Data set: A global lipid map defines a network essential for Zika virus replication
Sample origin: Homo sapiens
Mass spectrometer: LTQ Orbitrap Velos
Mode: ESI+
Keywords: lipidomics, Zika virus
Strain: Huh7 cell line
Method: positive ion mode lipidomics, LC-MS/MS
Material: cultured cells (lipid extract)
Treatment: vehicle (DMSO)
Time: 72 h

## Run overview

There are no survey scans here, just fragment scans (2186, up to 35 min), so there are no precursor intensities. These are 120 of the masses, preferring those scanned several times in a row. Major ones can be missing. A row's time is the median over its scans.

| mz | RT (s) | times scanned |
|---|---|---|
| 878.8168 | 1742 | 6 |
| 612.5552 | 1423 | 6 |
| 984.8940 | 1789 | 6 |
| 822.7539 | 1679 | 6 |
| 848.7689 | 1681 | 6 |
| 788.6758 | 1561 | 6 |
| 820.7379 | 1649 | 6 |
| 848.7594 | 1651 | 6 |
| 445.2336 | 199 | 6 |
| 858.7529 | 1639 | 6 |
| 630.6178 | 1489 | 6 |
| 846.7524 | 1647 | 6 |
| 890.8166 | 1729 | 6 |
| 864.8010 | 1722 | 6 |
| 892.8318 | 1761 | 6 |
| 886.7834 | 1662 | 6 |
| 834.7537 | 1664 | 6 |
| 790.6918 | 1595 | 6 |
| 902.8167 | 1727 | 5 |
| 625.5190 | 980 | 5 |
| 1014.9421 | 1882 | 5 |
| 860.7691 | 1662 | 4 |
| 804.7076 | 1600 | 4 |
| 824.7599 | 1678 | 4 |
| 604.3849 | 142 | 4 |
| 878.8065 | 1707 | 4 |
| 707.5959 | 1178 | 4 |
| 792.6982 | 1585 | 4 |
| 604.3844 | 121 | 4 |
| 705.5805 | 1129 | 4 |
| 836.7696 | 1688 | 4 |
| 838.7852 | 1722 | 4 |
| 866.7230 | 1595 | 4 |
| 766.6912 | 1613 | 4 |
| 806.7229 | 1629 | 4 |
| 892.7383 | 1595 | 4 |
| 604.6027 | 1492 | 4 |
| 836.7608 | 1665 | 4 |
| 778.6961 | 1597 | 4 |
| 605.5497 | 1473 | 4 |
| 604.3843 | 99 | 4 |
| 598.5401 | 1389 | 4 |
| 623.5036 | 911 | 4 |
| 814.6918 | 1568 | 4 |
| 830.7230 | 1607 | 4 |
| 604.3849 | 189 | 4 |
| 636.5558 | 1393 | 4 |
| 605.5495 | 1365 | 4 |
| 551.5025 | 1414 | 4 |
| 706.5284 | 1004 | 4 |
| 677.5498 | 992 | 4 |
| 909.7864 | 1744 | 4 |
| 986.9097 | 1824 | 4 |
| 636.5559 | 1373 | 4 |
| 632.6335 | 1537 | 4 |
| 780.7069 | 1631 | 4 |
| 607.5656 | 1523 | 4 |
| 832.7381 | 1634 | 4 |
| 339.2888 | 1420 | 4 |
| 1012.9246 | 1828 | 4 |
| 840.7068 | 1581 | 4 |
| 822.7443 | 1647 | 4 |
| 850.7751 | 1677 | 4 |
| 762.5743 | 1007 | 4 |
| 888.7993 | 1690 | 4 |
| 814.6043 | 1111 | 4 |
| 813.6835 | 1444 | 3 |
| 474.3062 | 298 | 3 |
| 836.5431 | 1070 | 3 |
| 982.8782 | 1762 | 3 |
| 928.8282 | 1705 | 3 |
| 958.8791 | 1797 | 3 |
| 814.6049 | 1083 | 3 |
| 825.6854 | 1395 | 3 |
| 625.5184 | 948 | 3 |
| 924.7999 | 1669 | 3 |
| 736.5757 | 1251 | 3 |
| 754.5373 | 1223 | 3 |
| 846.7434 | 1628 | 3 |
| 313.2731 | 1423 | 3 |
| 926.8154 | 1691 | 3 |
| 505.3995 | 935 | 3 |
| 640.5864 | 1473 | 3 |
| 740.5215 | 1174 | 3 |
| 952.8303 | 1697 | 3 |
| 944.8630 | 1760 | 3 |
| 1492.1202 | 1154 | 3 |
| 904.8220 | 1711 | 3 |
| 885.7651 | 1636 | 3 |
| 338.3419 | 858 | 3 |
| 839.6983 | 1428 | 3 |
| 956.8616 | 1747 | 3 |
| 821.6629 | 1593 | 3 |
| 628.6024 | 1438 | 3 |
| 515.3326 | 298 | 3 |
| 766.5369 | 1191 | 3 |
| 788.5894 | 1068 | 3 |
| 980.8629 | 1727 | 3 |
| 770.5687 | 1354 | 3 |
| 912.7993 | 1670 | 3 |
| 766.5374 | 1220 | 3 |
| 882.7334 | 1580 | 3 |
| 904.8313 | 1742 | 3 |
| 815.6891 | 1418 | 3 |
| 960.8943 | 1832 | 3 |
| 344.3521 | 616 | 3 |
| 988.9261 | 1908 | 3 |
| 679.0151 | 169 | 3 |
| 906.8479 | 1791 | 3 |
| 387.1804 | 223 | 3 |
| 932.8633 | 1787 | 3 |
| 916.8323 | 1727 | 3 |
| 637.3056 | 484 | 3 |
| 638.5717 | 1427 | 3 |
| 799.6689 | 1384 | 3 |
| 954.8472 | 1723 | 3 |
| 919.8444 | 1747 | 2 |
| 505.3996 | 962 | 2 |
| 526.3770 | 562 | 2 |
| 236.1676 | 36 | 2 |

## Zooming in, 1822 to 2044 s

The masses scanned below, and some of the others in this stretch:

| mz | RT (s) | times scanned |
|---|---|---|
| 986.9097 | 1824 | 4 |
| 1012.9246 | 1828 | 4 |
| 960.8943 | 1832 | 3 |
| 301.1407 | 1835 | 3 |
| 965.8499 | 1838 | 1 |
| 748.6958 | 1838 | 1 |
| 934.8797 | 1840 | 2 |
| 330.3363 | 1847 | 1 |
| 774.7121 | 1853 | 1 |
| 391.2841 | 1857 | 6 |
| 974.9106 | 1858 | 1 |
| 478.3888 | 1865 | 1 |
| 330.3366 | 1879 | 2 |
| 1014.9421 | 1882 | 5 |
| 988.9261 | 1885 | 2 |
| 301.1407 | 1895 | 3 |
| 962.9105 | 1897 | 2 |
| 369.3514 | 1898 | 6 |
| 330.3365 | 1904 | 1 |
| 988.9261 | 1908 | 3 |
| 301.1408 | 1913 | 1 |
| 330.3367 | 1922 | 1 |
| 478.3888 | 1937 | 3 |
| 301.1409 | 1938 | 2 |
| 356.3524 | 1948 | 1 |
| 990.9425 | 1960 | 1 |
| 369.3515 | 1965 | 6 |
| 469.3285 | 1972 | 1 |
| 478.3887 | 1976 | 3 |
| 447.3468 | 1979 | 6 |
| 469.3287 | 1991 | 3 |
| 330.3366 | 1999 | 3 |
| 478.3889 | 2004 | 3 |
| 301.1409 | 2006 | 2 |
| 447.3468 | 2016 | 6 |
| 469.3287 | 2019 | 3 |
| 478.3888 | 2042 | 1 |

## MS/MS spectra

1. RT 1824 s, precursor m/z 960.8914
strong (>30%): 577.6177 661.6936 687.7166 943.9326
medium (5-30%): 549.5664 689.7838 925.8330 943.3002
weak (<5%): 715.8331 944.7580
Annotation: Best ion formula, uncertain: C61H118NO6+. A better scan would help confirm this.

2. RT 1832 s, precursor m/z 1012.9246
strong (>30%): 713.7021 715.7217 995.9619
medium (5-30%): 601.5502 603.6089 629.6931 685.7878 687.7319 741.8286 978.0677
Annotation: Best ion formula, uncertain: C65H122NO6+.

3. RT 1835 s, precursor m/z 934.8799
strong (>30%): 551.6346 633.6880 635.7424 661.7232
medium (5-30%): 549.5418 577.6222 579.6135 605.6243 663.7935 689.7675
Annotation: C59H116NO6+; most likely C59H112O6 as [M+NH4]+. No structure assigned.

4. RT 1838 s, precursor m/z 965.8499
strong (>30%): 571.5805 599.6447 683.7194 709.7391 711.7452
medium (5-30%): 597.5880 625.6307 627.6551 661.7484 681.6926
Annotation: Best ion formula, uncertain: C61H114NaO6+. Another ion of the same compound would help confirm this.

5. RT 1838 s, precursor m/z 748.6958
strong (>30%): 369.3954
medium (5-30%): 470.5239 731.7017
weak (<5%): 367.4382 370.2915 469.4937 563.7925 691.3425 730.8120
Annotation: Best ion formula, uncertain: C51H90NO2+. Confidence 0.52.

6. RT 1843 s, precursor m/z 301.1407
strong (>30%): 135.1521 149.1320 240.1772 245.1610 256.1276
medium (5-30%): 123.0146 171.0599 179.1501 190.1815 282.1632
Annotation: Best ion formula, uncertain: C16H22NaO4+. A better scan would help confirm this. Much of the strong signal is not assigned to this ion.

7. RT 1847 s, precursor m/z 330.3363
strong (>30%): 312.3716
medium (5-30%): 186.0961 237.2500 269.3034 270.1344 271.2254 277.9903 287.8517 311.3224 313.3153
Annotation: Best ion formula, uncertain: C20H44NO2+.

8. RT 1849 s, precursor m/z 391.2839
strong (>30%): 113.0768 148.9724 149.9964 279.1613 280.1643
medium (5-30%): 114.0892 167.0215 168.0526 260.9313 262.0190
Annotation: Best ion formula, uncertain: C24H39O4+. Much of the strong signal is not assigned to this ion.

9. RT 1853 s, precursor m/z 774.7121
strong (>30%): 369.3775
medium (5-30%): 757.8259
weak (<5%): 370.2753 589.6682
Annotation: Best ion formula, uncertain: C53H92NO2+. Much of the strong signal is not assigned to this ion.

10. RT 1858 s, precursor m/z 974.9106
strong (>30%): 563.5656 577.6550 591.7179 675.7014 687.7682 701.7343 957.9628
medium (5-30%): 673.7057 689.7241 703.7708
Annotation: Best ion formula, uncertain: C62H120NO6+.

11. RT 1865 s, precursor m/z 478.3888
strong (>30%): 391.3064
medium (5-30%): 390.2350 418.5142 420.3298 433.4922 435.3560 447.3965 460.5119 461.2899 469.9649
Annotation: Best ion formula, uncertain: C29H52NO4+.

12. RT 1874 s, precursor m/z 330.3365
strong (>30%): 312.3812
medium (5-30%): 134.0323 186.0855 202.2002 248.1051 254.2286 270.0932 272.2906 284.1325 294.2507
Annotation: Best ion formula, uncertain: C20H44NO2+. Much of the strong signal is not assigned to this ion.

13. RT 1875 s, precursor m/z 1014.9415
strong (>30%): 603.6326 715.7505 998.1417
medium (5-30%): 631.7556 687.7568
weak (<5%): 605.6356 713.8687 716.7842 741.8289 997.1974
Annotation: Best ion formula, uncertain: C65H124NO6+.

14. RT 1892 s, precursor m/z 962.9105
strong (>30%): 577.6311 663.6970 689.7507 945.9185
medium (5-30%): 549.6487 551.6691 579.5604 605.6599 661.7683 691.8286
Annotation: C61H120NO6+; most likely C61H116O6 as [M+NH4]+. No structure assigned. Confidence 0.77. Class: Glycerolipids.
Peaks: m/z 577.6311 C40H81O+; m/z 605.6599 C42H85O+; m/z 689.7507 C48H97O+

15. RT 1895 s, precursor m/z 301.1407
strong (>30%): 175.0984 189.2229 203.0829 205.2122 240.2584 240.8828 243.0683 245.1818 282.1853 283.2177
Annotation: Best ion formula, uncertain: C16H22NaO4+. A better scan would help confirm this.

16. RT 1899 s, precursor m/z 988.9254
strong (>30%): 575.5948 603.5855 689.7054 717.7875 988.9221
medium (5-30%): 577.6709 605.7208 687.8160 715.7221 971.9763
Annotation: Best ion formula, uncertain: C63H122NO6+. Confidence 0.77. Class: Glycerolipids.
Peaks: m/z 717.7875 C50H101O+; m/z 988.9221 C63H122NO6+ (precursor)

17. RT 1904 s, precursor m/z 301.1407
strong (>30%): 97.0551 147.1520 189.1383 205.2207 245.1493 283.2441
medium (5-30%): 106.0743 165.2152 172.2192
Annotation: Best ion formula, uncertain: C16H22NaO4+. A better scan would help confirm this.

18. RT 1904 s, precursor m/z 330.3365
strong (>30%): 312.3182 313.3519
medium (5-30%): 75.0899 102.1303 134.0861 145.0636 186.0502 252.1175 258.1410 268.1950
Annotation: Best ion formula, uncertain: C20H44NO2+. Much of the strong signal is not assigned to this ion.

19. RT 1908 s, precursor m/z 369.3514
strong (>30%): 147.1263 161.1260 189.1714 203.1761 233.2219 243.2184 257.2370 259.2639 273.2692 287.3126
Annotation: Composition C27H45+; not identified further. A better scan would help confirm this. Much of the strong signal is not assigned to this ion.

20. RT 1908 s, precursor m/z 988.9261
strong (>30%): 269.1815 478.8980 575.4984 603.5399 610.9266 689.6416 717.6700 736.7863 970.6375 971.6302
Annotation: Composition C63H122NO6+; not identified further.

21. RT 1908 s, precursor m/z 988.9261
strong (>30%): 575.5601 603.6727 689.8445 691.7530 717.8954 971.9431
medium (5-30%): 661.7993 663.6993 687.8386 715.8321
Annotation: Best ion formula, uncertain: C63H122NO6+.

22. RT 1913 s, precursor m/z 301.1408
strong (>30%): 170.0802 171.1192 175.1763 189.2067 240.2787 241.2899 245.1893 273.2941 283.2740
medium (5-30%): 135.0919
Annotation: Best ion formula, uncertain: C16H22NaO4+. A better scan would help confirm this. Much of the strong signal is not assigned to this ion.

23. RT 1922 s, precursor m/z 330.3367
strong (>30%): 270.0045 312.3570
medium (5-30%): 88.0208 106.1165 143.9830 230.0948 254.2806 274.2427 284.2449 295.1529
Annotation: Best ion formula, uncertain: C20H44NO2+.

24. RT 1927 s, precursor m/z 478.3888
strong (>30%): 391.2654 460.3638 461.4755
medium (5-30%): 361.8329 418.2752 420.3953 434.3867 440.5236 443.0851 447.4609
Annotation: Best ion formula, uncertain: C29H52NO4+. A better scan would help confirm this. Much of the strong signal is not assigned to this ion.

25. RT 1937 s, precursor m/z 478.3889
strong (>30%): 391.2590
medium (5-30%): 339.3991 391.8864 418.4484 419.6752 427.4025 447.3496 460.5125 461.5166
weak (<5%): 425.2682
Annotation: Best ion formula, uncertain: C29H52NO4+. A better scan would help confirm this. Much of the strong signal is not assigned to this ion.

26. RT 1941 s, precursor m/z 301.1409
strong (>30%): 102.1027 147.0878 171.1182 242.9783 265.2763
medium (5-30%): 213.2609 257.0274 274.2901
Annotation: Best ion formula, uncertain: C16H22NaO4+. A better scan would help confirm this.

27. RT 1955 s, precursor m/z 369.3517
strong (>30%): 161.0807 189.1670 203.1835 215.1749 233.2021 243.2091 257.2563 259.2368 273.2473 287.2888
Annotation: Composition C27H45+; not identified further. A better scan would help confirm this. Much of the strong signal is not assigned to this ion.

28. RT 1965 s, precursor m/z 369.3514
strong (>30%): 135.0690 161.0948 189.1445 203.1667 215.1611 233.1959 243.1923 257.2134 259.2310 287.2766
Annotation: Composition C27H45+; not identified further. A better scan would help confirm this. Much of the strong signal is not assigned to this ion.

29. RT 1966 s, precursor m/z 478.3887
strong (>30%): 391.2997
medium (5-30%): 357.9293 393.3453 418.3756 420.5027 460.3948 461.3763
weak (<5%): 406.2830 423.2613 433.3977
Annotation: Best ion formula, uncertain: C29H52NO4+. A better scan would help confirm this. Much of the strong signal is not assigned to this ion.

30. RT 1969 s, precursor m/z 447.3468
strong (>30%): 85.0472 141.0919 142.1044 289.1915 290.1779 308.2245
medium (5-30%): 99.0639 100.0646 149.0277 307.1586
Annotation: Best ion formula, uncertain: C28H47O4+. Much of the strong signal is not assigned to this ion.

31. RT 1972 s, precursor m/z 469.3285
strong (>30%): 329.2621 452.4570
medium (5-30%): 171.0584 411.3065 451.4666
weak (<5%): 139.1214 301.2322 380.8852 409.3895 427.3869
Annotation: Best ion formula, uncertain: C28H46NaO4+. Another ion of the same compound would help confirm this.

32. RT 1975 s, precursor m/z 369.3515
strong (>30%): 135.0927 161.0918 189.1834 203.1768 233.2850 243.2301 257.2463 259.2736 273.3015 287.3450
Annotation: Composition C27H45+; not identified further. A better scan would help confirm this. Much of the strong signal is not assigned to this ion.

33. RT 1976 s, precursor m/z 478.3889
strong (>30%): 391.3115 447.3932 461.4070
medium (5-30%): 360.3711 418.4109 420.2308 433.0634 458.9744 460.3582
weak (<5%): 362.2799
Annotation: Best ion formula, uncertain: C29H52NO4+. A better scan would help confirm this.

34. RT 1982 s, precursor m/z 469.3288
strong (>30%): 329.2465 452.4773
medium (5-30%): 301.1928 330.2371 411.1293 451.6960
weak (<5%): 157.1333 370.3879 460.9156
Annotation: Best ion formula, uncertain: C28H46NaO4+. Another ion of the same compound would help confirm this. Confidence 0.69.

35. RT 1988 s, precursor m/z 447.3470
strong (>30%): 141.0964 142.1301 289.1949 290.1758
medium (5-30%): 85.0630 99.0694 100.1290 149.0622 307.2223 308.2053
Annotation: Best ion formula, uncertain: C28H47O4+. A better scan would help confirm this. Much of the strong signal is not assigned to this ion.

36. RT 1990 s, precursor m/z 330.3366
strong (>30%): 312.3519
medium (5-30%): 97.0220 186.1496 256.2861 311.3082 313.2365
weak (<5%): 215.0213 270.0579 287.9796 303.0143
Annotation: Best ion formula, uncertain: C20H44NO2+.

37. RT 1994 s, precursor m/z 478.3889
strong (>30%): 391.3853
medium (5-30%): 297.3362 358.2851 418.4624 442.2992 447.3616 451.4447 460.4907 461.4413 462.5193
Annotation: Best ion formula, uncertain: C29H52NO4+. A better scan would help confirm this. Much of the strong signal is not assigned to this ion.

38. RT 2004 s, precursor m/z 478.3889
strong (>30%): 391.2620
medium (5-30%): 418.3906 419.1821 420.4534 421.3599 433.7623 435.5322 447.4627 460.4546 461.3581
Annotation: Best ion formula, uncertain: C29H52NO4+. Much of the strong signal is not assigned to this ion.

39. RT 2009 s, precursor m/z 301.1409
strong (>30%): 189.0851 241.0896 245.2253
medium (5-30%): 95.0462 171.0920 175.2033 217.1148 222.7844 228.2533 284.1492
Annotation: Composition C16H22NaO4+; not identified further. A better scan would help confirm this. Much of the strong signal is not assigned to this ion.

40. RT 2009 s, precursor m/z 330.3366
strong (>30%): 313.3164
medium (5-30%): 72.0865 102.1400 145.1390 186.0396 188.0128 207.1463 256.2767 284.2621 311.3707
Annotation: Best ion formula, uncertain: C20H44NO2+. Much of the strong signal is not assigned to this ion.

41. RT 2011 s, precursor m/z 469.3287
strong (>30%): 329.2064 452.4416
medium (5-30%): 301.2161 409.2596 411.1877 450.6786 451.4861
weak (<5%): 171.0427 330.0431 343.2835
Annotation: Best ion formula, uncertain: C28H46NaO4+. Another ion of the same compound would help confirm this.

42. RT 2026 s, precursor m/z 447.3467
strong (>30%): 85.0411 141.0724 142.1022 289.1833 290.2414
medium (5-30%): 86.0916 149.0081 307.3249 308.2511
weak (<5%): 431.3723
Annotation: Best ion formula, uncertain: C28H47O4+. A better scan would help confirm this. Much of the strong signal is not assigned to this ion.

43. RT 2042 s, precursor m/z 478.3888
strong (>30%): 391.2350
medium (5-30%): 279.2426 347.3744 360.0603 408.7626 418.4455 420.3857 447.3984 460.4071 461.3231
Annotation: Best ion formula, uncertain: C29H52NO4+. Much of the strong signal is not assigned to this ion.

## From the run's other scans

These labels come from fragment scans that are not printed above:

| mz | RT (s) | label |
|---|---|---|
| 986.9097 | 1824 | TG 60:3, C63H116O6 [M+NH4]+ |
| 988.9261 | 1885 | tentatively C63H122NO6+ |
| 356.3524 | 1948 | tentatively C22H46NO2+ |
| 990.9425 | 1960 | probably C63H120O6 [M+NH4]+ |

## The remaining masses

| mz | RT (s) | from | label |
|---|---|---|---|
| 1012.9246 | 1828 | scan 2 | tentatively C65H122NO6+ |
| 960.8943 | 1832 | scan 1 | tentatively C61H118NO6+ |
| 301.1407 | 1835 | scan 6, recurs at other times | tentatively C16H22NaO4+ (the spectrum may be mixed) (perhaps background, or a peak's tail) |
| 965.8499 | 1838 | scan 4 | tentatively C61H114NaO6+ |
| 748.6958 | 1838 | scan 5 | tentatively C51H90NO2+ |
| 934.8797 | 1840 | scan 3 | probably C59H112O6 [M+NH4]+ |
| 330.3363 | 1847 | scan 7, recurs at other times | tentatively C20H44NO2+ (perhaps background, or a peak's tail) |
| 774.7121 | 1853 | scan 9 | tentatively C53H92NO2+ (the spectrum may be mixed) |
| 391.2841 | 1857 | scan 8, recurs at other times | tentatively C24H39O4+ (the spectrum may be mixed) (perhaps background, or a peak's tail) |
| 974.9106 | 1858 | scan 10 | tentatively C62H120NO6+ |
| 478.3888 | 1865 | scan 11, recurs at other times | tentatively C29H52NO4+ (perhaps background, or a peak's tail) |
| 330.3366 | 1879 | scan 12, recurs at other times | tentatively C20H44NO2+ (the spectrum may be mixed) (perhaps background, or a peak's tail) |
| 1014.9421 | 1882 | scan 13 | tentatively C65H124NO6+ |
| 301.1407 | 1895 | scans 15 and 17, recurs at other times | tentatively C16H22NaO4+ (perhaps background, or a peak's tail) |
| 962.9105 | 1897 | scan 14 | probably C61H116O6 [M+NH4]+ |
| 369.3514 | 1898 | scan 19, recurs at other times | probably C27H45+ (the spectrum may be mixed) (perhaps background, or a peak's tail) |
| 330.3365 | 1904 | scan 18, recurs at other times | tentatively C20H44NO2+ (the spectrum may be mixed) (perhaps background, or a peak's tail) |
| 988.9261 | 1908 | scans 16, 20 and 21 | tentatively C63H122NO6+ |
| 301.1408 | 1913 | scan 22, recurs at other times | tentatively C16H22NaO4+ (the spectrum may be mixed) (perhaps background, or a peak's tail) |
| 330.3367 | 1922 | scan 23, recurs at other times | tentatively C20H44NO2+ (perhaps background, or a peak's tail) |
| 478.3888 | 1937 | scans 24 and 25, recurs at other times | tentatively C29H52NO4+ (the spectrum may be mixed) (perhaps background, or a peak's tail) |
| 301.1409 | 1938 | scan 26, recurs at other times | tentatively C16H22NaO4+ (perhaps background, or a peak's tail) |
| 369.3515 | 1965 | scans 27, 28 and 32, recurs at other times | probably C27H45+ (the spectrum may be mixed) (perhaps background, or a peak's tail) |
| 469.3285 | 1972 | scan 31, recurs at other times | tentatively C28H46NaO4+ (perhaps background, or a peak's tail) |
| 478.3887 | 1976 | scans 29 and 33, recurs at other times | tentatively C29H52NO4+ (the spectrum may be mixed) (perhaps background, or a peak's tail) |
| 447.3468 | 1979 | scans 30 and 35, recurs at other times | tentatively C28H47O4+ (the spectrum may be mixed) (perhaps background, or a peak's tail) |
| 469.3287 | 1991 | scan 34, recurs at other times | tentatively C28H46NaO4+ (perhaps background, or a peak's tail) |
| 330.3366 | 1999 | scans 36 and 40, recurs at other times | tentatively C20H44NO2+ (perhaps background, or a peak's tail) |
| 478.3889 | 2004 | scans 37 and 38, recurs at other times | tentatively C29H52NO4+ (the spectrum may be mixed) (perhaps background, or a peak's tail) |
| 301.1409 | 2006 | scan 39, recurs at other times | probably C16H22NaO4+ (the spectrum may be mixed) (perhaps background, or a peak's tail) |
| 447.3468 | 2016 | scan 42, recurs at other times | tentatively C28H47O4+ (the spectrum may be mixed) (perhaps background, or a peak's tail) |
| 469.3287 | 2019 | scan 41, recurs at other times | tentatively C28H46NaO4+ (perhaps background, or a peak's tail) |
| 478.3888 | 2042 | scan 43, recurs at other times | tentatively C29H52NO4+ (the spectrum may be mixed) (perhaps background, or a peak's tail) |